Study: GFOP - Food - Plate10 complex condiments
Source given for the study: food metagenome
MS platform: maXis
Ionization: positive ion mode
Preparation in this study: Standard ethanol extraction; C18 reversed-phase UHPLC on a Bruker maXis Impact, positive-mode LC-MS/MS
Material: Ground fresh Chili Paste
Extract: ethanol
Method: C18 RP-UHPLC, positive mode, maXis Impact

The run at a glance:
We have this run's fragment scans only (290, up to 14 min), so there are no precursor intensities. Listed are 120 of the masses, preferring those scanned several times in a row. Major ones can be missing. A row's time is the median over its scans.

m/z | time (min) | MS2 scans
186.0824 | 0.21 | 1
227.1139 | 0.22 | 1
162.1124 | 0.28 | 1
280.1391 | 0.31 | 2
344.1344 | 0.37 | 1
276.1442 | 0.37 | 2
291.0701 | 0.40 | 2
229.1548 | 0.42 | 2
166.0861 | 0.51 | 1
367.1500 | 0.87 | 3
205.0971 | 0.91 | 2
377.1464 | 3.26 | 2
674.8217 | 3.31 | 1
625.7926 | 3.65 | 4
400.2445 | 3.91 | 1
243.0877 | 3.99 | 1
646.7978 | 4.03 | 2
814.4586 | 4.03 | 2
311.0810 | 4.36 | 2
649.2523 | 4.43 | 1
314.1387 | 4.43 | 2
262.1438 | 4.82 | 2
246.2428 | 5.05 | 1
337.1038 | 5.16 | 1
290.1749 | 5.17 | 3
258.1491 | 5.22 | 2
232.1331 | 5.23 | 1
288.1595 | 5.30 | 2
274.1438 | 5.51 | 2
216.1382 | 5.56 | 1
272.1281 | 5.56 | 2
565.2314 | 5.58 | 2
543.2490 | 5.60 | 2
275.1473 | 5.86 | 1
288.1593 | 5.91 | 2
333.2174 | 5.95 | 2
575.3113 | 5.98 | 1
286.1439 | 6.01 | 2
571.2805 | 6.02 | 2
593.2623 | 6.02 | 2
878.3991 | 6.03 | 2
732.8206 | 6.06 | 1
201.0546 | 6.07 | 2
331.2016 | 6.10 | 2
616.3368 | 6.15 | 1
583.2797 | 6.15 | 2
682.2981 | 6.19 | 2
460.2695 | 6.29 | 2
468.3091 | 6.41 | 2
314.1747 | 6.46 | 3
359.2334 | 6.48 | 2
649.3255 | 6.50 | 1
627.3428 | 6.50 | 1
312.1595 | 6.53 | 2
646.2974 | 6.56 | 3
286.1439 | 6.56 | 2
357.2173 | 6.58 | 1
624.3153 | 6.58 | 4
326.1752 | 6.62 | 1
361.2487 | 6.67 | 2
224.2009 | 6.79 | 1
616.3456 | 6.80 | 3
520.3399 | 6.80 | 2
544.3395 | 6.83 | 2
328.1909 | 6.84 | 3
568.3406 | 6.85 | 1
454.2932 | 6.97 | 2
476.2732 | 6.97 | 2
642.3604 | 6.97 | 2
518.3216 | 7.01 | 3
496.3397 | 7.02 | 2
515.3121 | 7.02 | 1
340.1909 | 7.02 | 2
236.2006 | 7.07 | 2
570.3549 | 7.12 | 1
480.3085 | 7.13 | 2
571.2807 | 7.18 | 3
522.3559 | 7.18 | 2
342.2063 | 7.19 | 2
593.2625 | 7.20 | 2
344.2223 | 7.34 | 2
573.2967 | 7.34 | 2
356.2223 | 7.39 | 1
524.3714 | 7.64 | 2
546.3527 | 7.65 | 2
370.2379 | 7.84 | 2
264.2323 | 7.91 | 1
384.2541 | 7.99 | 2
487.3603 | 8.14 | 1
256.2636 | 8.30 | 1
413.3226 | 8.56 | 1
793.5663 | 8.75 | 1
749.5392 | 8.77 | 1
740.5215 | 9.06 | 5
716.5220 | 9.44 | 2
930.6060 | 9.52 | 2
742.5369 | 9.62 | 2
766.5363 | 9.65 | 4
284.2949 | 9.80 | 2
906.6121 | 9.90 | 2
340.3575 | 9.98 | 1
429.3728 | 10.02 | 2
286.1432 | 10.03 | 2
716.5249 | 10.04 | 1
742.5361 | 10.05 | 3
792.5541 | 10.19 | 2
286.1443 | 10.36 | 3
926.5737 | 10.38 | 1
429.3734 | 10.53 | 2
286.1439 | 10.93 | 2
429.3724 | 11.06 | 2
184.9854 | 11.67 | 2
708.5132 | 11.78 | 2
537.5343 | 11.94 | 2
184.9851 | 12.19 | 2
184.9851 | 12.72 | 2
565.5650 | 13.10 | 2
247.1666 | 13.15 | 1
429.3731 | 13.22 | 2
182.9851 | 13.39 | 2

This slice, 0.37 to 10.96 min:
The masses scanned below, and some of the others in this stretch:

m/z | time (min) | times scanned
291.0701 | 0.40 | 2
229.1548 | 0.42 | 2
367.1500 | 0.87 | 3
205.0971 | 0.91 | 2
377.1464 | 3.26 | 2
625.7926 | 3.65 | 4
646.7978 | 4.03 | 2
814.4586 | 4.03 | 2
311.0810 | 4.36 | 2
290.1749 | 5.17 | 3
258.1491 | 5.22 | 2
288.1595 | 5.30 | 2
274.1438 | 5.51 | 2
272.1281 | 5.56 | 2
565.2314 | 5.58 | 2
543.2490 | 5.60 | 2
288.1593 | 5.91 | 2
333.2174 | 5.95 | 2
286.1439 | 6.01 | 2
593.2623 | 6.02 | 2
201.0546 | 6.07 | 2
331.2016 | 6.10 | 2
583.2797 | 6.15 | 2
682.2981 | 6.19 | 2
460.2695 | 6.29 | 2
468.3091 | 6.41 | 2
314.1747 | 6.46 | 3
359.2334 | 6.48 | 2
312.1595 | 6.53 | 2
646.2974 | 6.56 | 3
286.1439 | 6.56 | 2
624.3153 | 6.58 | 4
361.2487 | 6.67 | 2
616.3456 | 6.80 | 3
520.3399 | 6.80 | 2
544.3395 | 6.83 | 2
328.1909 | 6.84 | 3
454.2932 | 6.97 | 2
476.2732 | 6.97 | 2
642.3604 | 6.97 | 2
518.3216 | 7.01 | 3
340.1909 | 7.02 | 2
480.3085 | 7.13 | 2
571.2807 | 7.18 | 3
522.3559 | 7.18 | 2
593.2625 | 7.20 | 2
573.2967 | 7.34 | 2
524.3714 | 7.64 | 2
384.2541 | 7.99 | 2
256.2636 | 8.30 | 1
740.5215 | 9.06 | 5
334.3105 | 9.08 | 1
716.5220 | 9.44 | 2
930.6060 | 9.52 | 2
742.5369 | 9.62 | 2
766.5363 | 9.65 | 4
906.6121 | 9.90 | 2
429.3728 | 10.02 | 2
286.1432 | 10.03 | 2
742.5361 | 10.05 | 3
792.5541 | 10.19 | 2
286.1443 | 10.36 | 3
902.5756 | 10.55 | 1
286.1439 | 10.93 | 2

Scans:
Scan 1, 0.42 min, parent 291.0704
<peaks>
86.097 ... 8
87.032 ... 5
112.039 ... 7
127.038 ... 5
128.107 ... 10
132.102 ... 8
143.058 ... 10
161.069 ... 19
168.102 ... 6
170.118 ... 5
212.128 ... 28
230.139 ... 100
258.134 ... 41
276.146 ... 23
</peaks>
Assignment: Ion formula C10H12N4NaO5+; adduct and structure open. Some main peaks are unassigned, so the spectrum may be mixed.

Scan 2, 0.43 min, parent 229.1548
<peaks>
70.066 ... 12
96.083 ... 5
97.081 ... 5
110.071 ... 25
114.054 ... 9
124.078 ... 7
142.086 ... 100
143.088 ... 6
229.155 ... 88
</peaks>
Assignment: [M]+ of C11H21N2O3, probably Tmap, CC(C(=O)N1CCCC1C(=O)[O-])[N+](C)(C)C. This scan alone may not settle the call. Estimated probability 0.73.
Fragment ions:
- 114.054: C5H8NO2+
- 142.086: C7H12NO2+ (C4H9NO lost)
- 229.155: C11H21N2O3+ precursor
Structure candidates for C11H20N2O3 [M]+, most likely first:
- 0.73 Tmap, CC(C(=O)N1CCCC1C(=O)[O-])[N+](C)(C)C
- 0.27 other

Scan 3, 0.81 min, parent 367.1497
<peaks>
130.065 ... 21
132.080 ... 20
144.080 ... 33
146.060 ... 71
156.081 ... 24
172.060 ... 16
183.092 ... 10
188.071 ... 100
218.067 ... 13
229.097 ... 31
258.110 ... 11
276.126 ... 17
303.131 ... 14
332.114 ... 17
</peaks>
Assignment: [M+H]+ of C17H22N2O7, probably 1-beta-D-Glucopyranosyl-L-tryptophan, NC(Cc1cn(C2OC(CO)C(O)C(O)C2O)c2ccccc12)C(=O)O. Estimated probability 0.71. Likely class: Nucleoside and nucleotide analogues.
Fragment ions:
- 130.065: C9H8N+ indolylmethyl (quinolinium)
- 132.080: C9H10N+
- 144.080: C10H10N+
- 146.060: C9H8NO+
- 156.081: C11H10N+
- 172.060: C7H10NO4+
- 183.092: C12H11N2+
- 188.071: C11H10NO2+
- 229.097: C13H13N2O2+
- 258.110: C12H18O6+•
- 303.131: C13H21NO7+•
- 332.114: C17H18NO6+ (H2O + NH3 lost)
Structure candidates for C17H22N2O7 [M+H]+, most likely first:
- 0.71 1-beta-D-Glucopyranosyl-L-tryptophan, NC(Cc1cn(C2OC(CO)C(O)C(O)C2O)c2ccccc12)C(=O)O
- 0.09 Tryptophan 2-C-mannoside, NC(Cc1c(C2OC(CO)C(O)C(O)C2O)[nH]c2ccccc12)C(=O)O
- 0.20 other

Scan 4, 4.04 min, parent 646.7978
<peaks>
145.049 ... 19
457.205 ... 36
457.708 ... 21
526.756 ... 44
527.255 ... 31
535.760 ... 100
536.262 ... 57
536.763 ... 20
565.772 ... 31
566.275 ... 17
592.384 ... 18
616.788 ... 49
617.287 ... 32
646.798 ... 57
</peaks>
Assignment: Mass differences fit CH2O to 616.788. Low-mass fragments fit 145.049 C6H9O4+.

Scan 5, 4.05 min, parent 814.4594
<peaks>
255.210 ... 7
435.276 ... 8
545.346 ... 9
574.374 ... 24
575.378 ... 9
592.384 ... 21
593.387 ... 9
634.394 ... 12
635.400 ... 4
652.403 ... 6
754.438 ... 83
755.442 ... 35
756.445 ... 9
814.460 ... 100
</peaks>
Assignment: Mass differences fit C2H4O2 to 754.438, C6H12O6 to 634.394.

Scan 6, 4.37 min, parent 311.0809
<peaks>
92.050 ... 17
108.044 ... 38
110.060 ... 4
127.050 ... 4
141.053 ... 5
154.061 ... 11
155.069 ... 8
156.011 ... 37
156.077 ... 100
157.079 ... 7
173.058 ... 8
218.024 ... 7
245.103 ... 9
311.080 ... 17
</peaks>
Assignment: [M+H]+ of C12H14N4O4S, probably Sulfadimethoxine, COc1cc(NS(=O)(=O)c2ccc(N)cc2)nc(OC)n1. Estimated probability 0.79. Likely class: Benzene and substituted derivatives.
Fragment ions:
- 92.050: C6H6N+ (piece *c1ccc(N)cc1)
- 108.044: C6H6NO+
- 110.060: C6H8NO+
- 127.050: C5H7N2O2+
- 154.061: C6H8N3O2+ (piece *Nc1cc(OC)nc(OC)n1)
- 156.011: C6H6NO2S+ (piece *S(=O)(=O)c1ccc(N)cc1)
- 156.077: C6H10N3O2+ (piece *Nc1cc(OC)nc(OC)n1)
- 218.024: C6H8N3O4S+ (piece *S(=O)(=O)Nc1cc(OC)nc(OC)n1)
- 245.103: C12H13N4O2+ (H2O2S lost)
- 311.080: C12H15N4O4S+ precursor
Structure candidates for C12H14N4O4S [M+H]+, most likely first:
- 0.79 Sulfadimethoxine, COc1cc(NS(=O)(=O)c2ccc(N)cc2)nc(OC)n1
- 0.09 sulphamoprine, COc1cc(OC)nc(NS(=O)(=O)c2ccc(N)cc2)n1
- 0.05 Sulfadoxine, COc1ncnc(NS(=O)(=O)c2ccc(N)cc2)c1OC
- 0.07 other

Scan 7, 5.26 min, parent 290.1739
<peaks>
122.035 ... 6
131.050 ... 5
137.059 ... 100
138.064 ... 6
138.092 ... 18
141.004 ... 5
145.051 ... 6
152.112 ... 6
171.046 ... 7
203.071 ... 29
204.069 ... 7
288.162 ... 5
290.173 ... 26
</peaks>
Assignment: Ion formula probably C17H24NO3+. This scan alone may not settle the call. Estimated probability 0.85.
Fragment ions:
- 137.059: C8H9O2+
- 138.092: C8H12NO+
- 290.173: C17H24NO3+ precursor

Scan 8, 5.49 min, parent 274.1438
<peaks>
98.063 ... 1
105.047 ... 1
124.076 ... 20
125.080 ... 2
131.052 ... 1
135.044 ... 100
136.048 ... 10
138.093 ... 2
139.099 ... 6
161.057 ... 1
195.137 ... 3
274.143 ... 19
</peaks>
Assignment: [M+H]+ of C16H19NO3, probably Piperamide-C5:1, O=C(C=CCCc1ccc2c(c1)OCO2)N1CCCC1. Estimated probability 0.71. Likely class: Benzodioxoles.
Fragment ions:
- 124.076: C7H10NO+ (piece *C=CC(=O)N1CCCC1)
- 135.044: C8H7O2+ methylenedioxybenzyl or methoxybenzoyl
- 274.143: C16H20NO3+ precursor
Structure candidates for C16H19NO3 [M+H]+, most likely first:
- 0.71 Piperamide-C5:1, O=C(C=CCCc1ccc2c(c1)OCO2)N1CCCC1
- 0.29 other

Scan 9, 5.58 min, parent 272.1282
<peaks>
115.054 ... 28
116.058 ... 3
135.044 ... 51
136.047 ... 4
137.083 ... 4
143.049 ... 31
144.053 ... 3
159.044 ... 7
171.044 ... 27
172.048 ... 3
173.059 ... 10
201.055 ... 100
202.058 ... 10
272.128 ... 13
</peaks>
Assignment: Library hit: Piperyline; C16H17NO3; [M+H]+; O=C(C=CC=Cc1ccc2c(c1)OCO2)N1CCCC1. (Organoheterocyclic compounds / Benzodioxoles).
Fragment ions:
- 115.054: C9H7+
- 135.044: C8H7O2+
- 143.049: C10H7O+
- 159.044: C10H7O2+
- 171.044: C11H7O2+
- 173.059: C11H9O2+ (piece *C=CC=Cc1ccc2c(c1)OCO2)
- 201.055: C12H9O3+ (piece *C(=O)C=CC=Cc1ccc2c(c1)OCO2)
- 272.128: C16H18NO3+ precursor

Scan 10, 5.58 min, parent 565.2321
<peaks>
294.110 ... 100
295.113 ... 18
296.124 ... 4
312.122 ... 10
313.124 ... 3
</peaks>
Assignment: Comes out with scan 9, and the two masses fit one molecule, C16H17NO3, as [M+H]+ there and [2M+Na]+ here. So this ion is probably C32H34N2NaO6+.
Fragment ions:
- 294.110: C16H17NNaO3+
- 312.122: C18H18NO4+

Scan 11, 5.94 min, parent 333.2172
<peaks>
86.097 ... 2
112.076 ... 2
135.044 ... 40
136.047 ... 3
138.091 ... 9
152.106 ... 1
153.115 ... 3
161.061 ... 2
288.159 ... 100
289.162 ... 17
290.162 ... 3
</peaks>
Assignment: Ion formula probably C19H29N2O3+. Estimated probability 0.73.
Fragment ions:
- 135.044: C8H7O2+
- 138.091: C8H12NO+
- 288.159: C17H22NO3+ (C2H7N lost)

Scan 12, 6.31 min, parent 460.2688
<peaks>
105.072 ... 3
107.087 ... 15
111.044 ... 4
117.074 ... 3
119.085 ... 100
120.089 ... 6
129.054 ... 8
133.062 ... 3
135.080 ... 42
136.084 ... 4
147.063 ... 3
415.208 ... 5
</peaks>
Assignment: Low-mass fragments fit 135.080 C9H11O+, 129.054 C6H9O3+, 119.085 C9H11+. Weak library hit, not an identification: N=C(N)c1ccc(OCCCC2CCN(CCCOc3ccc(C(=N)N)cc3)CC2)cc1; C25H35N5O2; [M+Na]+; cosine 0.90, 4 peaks.

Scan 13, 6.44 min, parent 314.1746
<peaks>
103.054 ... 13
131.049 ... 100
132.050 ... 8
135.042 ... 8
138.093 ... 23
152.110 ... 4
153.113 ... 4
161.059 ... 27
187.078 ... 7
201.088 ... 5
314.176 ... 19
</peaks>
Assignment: Ion formula C19H24NO3+; adduct and structure open. Estimated probability 0.97. Likely class: Benzodioxoles. This scan alone may not settle the call.
Fragment ions:
- 103.054: C8H7+
- 131.049: C9H7O+
- 161.059: C10H9O2+
- 314.176: C19H24NO3+ precursor

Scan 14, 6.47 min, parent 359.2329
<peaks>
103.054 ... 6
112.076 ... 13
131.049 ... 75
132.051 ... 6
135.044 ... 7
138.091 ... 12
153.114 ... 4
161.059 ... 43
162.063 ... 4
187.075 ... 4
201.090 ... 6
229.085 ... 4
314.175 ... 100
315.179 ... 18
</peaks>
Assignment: Mass differences fit C2H7N to 314.175. Formula candidates: C21H31N2O3+ 0.71. If right, neutral C21H30N2O3, [M+H]+. If C21H31N2O3+: peaks explained: 314.175 C19H24NO3+, 187.075 C12H11O2+, 161.059 C10H9O2+, 138.091 C8H12NO+, 135.044 C8H7O2+, 131.049 C9H7O+, 112.076 C6H10NO+, 103.054 C8H7+.

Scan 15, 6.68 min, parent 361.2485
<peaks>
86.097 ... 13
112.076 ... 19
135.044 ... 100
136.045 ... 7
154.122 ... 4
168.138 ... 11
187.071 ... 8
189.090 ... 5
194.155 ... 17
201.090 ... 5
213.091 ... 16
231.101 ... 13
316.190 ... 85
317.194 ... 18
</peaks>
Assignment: C21H33N2O3+; most likely C21H32N2O3 as [M+H]+. No structure assigned. Estimated probability 0.75. Likely class: Benzodioxoles.
Fragment ions:
- 86.097: C5H12N+
- 112.076: C6H10NO+
- 135.044: C8H7O2+
- 154.122: C9H16NO+
- 168.138: C10H18NO+
- 189.090: C12H13O2+
- 201.090: C13H13O2+
- 231.101: C14H15O3+
- 316.190: C19H26NO3+ (C2H7N lost)

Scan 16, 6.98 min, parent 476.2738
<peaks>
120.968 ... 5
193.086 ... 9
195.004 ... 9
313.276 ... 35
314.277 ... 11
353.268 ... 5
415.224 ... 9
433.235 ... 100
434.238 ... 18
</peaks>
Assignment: Ion formula C21H44NNaO7P+; adduct and structure open. Another ion of the same compound would help confirm this.

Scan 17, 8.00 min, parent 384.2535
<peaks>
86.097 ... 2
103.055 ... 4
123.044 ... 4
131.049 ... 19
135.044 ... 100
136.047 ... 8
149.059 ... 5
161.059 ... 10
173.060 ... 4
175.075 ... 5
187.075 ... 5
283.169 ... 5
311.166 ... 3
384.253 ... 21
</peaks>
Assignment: Level 2: guineensine | C24H33NO3 | [M+H]+ | CC(C)CNC(=O)C=CC=CCCCCCCC=Cc1ccc2c(c1)OCO2 Branching and double-bond position are not determined by this spectrum. Belongs to Benzodioxoles.
Fragment ions:
- 103.055: C8H7+
- 123.044: C7H7O2+
- 131.049: C9H7O+
- 135.044: C8H7O2+
- 149.059: C9H9O2+
- 161.059: C10H9O2+
- 173.060: C11H9O2+
- 175.075: C11H11O2+
- 187.075: C12H11O2+
- 283.169: C19H23O2+
- 384.253: C24H34NO3+ precursor

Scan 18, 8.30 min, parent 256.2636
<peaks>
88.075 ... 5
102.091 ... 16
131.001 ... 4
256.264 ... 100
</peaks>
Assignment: C16H34NO+; most likely C16H33NO as [M+H]+. No structure assigned. Estimated probability 0.94.
Fragment ions:
- 88.075: C4H10NO+
- 102.091: C5H12NO+
- 256.264: C16H34NO+ precursor
Structure candidates for C16H33NO [M+H]+, most likely first:
- 0.06 Palmitamide, CCCCCCCCCCCCCCCC(N)=O
- 0.04 N-tetradecylacetamide, CCCCCCCCCCCCCCNC(C)=O
- 0.90 other

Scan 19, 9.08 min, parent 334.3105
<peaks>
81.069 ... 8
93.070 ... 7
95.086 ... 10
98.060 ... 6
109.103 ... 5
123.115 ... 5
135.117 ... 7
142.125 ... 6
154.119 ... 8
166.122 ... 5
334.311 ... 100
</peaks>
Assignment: Ion formula C22H40NO+; adduct and structure open. Estimated probability 1.00.
Fragment ions:
- 81.069: C6H9+
- 93.070: C7H9+
- 95.086: C7H11+
- 98.060: C5H8NO+
- 135.117: C10H15+
- 166.122: C10H16NO+
- 334.311: C22H40NO+ precursor

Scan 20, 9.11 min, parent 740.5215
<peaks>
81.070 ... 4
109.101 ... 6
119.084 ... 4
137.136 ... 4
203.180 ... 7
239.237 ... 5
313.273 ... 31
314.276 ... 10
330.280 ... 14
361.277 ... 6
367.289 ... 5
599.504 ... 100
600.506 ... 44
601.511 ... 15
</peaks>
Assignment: [M+H]+ of PE 36:4, C41H74NO8P (rule-based lipid annotation). Only the total of carbons and double bonds is known.
Fragment ions:
- 81.070: C6H9+
- 109.101: C8H13+
- 203.180: C15H23+
- 239.237: C16H31O+
- 313.273: C19H37O3+
- 599.504: C39H67O4+

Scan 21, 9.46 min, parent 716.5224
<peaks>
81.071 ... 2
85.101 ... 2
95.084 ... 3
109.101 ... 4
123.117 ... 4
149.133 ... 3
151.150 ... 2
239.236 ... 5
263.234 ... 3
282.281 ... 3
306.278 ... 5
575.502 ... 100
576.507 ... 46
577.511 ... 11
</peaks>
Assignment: Lipid: PE 34:2 (C39H74NO8P, [M+H]+).
Fragment ions:
- 239.236: C16H31O+
- 306.278: C20H36NO+
- 575.502: C37H67O4+

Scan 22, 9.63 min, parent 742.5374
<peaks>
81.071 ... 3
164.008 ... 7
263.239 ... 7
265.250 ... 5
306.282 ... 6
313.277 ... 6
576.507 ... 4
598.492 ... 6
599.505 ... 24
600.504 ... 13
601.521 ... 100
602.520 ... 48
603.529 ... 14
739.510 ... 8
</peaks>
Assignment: PE 36:3, C41H76NO8P, [M+H]+; phosphatidylethanolamine by its class-specific fragments.

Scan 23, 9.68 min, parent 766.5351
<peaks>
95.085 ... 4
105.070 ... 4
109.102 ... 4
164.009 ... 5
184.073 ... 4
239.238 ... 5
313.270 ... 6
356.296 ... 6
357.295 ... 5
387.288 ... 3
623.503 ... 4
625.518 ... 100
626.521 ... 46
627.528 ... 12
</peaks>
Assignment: PE 38:5, C43H76NO8P, [M+H]+; phosphatidylethanolamine by its class-specific fragments.
Fragment ions:
- 105.070: C8H9+
- 623.503: C41H67O4+
- 625.518: C41H69O4+

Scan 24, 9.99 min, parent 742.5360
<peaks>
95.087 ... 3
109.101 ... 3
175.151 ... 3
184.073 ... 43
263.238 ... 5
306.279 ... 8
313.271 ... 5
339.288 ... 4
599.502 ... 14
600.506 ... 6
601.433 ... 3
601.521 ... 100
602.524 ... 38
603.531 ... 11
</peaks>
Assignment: Ion formula C41H77NO8P+; adduct and structure open. Estimated probability 0.99. Likely class: Glycerophospholipids.
Fragment ions:
- 184.073: C5H15NO4P+
- 306.279: C20H36NO+
- 599.502: C39H67O4+
- 601.521: C39H69O4+

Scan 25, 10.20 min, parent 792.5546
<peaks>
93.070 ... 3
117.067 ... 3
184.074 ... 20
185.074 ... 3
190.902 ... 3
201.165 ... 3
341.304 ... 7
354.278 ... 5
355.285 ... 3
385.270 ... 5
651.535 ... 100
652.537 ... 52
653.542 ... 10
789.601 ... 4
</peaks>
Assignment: Ion formula C45H79NO8P+; adduct and structure open. Estimated probability 1.00. Likely class: Glycerophospholipids.
Fragment ions:
- 341.304: C21H41O3+
- 354.278: C24H36NO+
- 385.270: C18H42O6P+
- 651.535: C43H71O4+

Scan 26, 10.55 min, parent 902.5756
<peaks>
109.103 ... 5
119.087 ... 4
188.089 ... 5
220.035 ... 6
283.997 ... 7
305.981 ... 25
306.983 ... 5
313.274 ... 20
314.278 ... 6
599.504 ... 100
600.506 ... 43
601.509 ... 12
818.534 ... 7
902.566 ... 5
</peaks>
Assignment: C47H85NO13P+; most likely C47H84NO13P as [M+H]+. No structure assigned. Estimated probability 0.93. Likely class: Glycerophospholipids.
Fragment ions:
- 313.274: C19H37O3+
- 599.504: C39H67O4+
- 818.534: C46H77NO9P+
- 902.566: C47H85NO13P+ precursor
Structure candidates for C47H84NO13P [M+H]+, most likely first:
- 0.22 CCCCCC=CCC=CCCCCCCCC(=O)OCC(COP(=O)(O)OCCNCC1(O)OCC(O)C(O)C1O)OC(=O)CCCCCCCC=CCC=CCCCCC (in silico)
- 0.78 other

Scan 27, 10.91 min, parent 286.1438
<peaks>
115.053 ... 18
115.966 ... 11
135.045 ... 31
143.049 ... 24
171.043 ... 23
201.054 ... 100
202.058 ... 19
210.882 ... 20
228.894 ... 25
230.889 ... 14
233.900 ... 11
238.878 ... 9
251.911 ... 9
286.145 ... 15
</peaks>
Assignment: Ion formula C17H20NO3+; adduct and structure open. Estimated probability 1.00. Likely class: Benzodioxoles.
Fragment ions:
- 135.045: C8H7O2+
- 143.049: C10H7O+
- 171.043: C11H7O2+
- 201.054: C12H9O3+ (C5H11N lost)
- 286.145: C17H20NO3+ precursor

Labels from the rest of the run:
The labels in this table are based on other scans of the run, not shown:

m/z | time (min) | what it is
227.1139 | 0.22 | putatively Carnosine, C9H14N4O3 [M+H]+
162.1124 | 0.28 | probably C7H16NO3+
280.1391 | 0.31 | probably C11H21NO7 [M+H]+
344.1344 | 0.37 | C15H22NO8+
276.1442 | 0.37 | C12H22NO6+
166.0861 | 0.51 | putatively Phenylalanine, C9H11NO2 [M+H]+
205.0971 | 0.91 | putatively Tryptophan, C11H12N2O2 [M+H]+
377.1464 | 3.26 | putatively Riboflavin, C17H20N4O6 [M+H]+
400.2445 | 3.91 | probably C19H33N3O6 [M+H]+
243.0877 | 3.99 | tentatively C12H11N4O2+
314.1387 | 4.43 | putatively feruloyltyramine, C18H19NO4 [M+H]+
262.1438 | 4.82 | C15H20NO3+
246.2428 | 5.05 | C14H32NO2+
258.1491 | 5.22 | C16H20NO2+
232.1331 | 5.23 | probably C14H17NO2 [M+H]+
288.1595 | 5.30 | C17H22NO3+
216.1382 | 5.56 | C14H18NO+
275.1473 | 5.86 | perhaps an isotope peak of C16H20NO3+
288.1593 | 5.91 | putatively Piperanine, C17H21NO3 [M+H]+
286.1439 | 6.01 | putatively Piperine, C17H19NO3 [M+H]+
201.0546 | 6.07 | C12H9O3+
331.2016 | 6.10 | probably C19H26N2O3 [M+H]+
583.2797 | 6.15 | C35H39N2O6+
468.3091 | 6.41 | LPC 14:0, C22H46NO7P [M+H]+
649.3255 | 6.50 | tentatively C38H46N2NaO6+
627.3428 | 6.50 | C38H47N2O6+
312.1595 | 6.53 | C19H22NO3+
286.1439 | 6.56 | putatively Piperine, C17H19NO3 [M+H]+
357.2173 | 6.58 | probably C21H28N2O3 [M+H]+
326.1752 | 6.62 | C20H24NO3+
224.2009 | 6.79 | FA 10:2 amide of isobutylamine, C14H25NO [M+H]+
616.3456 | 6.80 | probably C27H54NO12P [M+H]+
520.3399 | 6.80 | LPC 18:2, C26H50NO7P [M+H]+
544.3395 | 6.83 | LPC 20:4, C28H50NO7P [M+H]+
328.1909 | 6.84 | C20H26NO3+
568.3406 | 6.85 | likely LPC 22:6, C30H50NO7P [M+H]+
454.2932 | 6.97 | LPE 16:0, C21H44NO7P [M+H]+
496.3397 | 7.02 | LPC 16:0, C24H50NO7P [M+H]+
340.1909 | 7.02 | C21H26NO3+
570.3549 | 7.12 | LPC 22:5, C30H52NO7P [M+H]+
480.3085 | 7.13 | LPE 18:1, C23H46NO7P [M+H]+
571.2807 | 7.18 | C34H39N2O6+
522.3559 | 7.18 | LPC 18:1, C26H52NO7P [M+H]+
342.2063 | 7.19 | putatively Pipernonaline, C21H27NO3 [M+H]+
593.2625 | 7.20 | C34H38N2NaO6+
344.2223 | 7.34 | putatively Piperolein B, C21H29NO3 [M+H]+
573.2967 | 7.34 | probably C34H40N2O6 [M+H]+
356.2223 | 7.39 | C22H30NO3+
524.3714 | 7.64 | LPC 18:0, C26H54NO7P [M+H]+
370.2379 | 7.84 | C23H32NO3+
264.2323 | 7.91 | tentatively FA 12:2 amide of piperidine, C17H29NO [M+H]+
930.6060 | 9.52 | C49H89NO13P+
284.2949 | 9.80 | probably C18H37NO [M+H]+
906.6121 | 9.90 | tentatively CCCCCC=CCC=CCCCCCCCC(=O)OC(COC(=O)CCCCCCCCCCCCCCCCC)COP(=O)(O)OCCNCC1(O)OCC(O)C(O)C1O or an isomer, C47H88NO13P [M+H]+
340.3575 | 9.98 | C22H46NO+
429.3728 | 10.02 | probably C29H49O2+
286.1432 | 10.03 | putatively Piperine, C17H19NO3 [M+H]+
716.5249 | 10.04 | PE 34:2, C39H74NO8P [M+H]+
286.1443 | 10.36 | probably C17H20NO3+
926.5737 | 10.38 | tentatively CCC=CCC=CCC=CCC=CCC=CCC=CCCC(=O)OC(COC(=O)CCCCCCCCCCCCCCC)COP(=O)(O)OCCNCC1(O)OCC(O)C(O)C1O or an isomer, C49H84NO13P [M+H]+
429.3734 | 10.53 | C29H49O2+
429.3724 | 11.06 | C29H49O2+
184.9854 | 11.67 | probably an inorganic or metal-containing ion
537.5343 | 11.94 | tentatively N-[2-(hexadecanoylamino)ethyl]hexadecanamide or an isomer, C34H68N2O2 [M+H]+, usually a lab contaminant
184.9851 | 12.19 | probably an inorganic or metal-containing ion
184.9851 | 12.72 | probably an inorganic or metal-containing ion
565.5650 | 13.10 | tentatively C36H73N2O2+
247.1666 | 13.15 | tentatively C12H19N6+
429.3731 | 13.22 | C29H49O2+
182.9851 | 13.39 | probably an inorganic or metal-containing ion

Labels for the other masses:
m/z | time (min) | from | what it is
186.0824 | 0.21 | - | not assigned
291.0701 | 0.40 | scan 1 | probably C10H12N4NaO5+ (the spectrum may be mixed)
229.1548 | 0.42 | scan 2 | likely Tmap, C11H21N2O3 [M]+
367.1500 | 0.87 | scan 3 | likely 1-beta-D-Glucopyranosyl-L-tryptophan, C17H22N2O7 [M+H]+
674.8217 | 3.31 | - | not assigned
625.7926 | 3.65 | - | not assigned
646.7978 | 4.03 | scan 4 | not assigned
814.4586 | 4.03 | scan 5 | not assigned
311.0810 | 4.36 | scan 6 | likely Sulfadimethoxine, C12H14N4O4S [M+H]+, often an added standard
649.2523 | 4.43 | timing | probably [2M+Na]+ of the molecule that gives 314.1387 (putatively feruloyltyramine)
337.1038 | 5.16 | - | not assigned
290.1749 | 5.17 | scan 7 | tentatively C17H24NO3+
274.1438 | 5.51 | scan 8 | likely Piperamide-C5:1, C16H19NO3 [M+H]+
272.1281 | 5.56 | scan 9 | putatively Piperyline, C16H17NO3 [M+H]+
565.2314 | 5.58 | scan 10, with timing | probably [2M+Na]+ of the molecule that gives 272.1281 (putatively Piperyline)
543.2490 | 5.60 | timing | probably [2M+H]+ of the molecule that gives 272.1281 (putatively Piperyline)
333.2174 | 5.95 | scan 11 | tentatively C19H29N2O3+
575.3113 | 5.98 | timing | probably [2M+H]+ of the molecule that gives 288.1593 (putatively Piperanine)
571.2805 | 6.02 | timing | probably [2M+H]+ of the molecule that gives 286.1439 (putatively Piperine)
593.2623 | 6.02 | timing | probably [2M+Na]+ of the molecule that gives 286.1439 (putatively Piperine)
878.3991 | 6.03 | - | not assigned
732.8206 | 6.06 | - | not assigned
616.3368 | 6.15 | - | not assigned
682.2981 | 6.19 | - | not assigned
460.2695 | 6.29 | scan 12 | not assigned
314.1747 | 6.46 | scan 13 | probably C19H24NO3+
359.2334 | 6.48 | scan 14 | not assigned
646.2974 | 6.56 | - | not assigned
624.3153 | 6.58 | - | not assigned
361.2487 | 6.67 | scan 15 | probably C21H32N2O3 [M+H]+
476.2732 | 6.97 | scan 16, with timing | probably [M+Na]+ of the molecule that gives 454.2932 (LPE 16:0)
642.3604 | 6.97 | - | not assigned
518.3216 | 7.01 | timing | probably [M+Na]+ of the molecule that gives 496.3397 (LPC 16:0)
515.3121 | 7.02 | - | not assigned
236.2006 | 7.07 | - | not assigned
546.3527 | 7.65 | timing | probably [M+Na]+ of the molecule that gives 524.3714 (LPC 18:0)
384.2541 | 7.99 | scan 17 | putatively guineensine or an isomer, C24H33NO3 [M+H]+
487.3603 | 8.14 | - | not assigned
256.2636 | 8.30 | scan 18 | probably C16H33NO [M+H]+
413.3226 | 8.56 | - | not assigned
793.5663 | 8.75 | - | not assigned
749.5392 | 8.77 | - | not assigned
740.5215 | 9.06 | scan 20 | PE 36:4, C41H74NO8P [M+H]+
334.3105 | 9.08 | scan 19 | C22H40NO+
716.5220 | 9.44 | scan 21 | PE 34:2, C39H74NO8P [M+H]+
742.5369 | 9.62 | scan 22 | PE 36:3, C41H76NO8P [M+H]+
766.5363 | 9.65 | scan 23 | PE 38:5, C43H76NO8P [M+H]+
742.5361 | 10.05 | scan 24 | C41H77NO8P+
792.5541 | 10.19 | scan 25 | C45H79NO8P+
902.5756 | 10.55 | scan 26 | probably C47H84NO13P [M+H]+
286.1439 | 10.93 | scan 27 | C17H20NO3+
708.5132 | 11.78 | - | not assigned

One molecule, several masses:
- At 4.43 min, 2 masses probably come from one molecule, putatively feruloyltyramine (C18H19NO4): 314.1387 [M+H]+ and 649.2523 [2M+Na]+.
- At 5.56 min, 3 masses probably come from one molecule, putatively Piperyline (C16H17NO3): 272.1281 [M+H]+, 543.2490 [2M+H]+ and 565.2314 [2M+Na]+.
- At 5.91 min, 2 masses probably come from one molecule, putatively Piperanine (C17H21NO3): 288.1593 [M+H]+ and 575.3113 [2M+H]+.
- At 6.01 min, 3 masses probably come from one molecule, putatively Piperine (C17H19NO3): 286.1439 [M+H]+, 571.2805 [2M+H]+ and 593.2623 [2M+Na]+.
- At 6.97 min, 2 masses probably come from one molecule, LPE 16:0 (C21H44NO7P): 454.2932 [M+H]+ and 476.2732 [M+Na]+.
- At 7.02 min, 2 masses probably come from one molecule, LPC 16:0 (C24H50NO7P): 496.3397 [M+H]+ and 518.3216 [M+Na]+.
- At 7.64 min, 2 masses probably come from one molecule, LPC 18:0 (C26H54NO7P): 524.3714 [M+H]+ and 546.3527 [M+Na]+.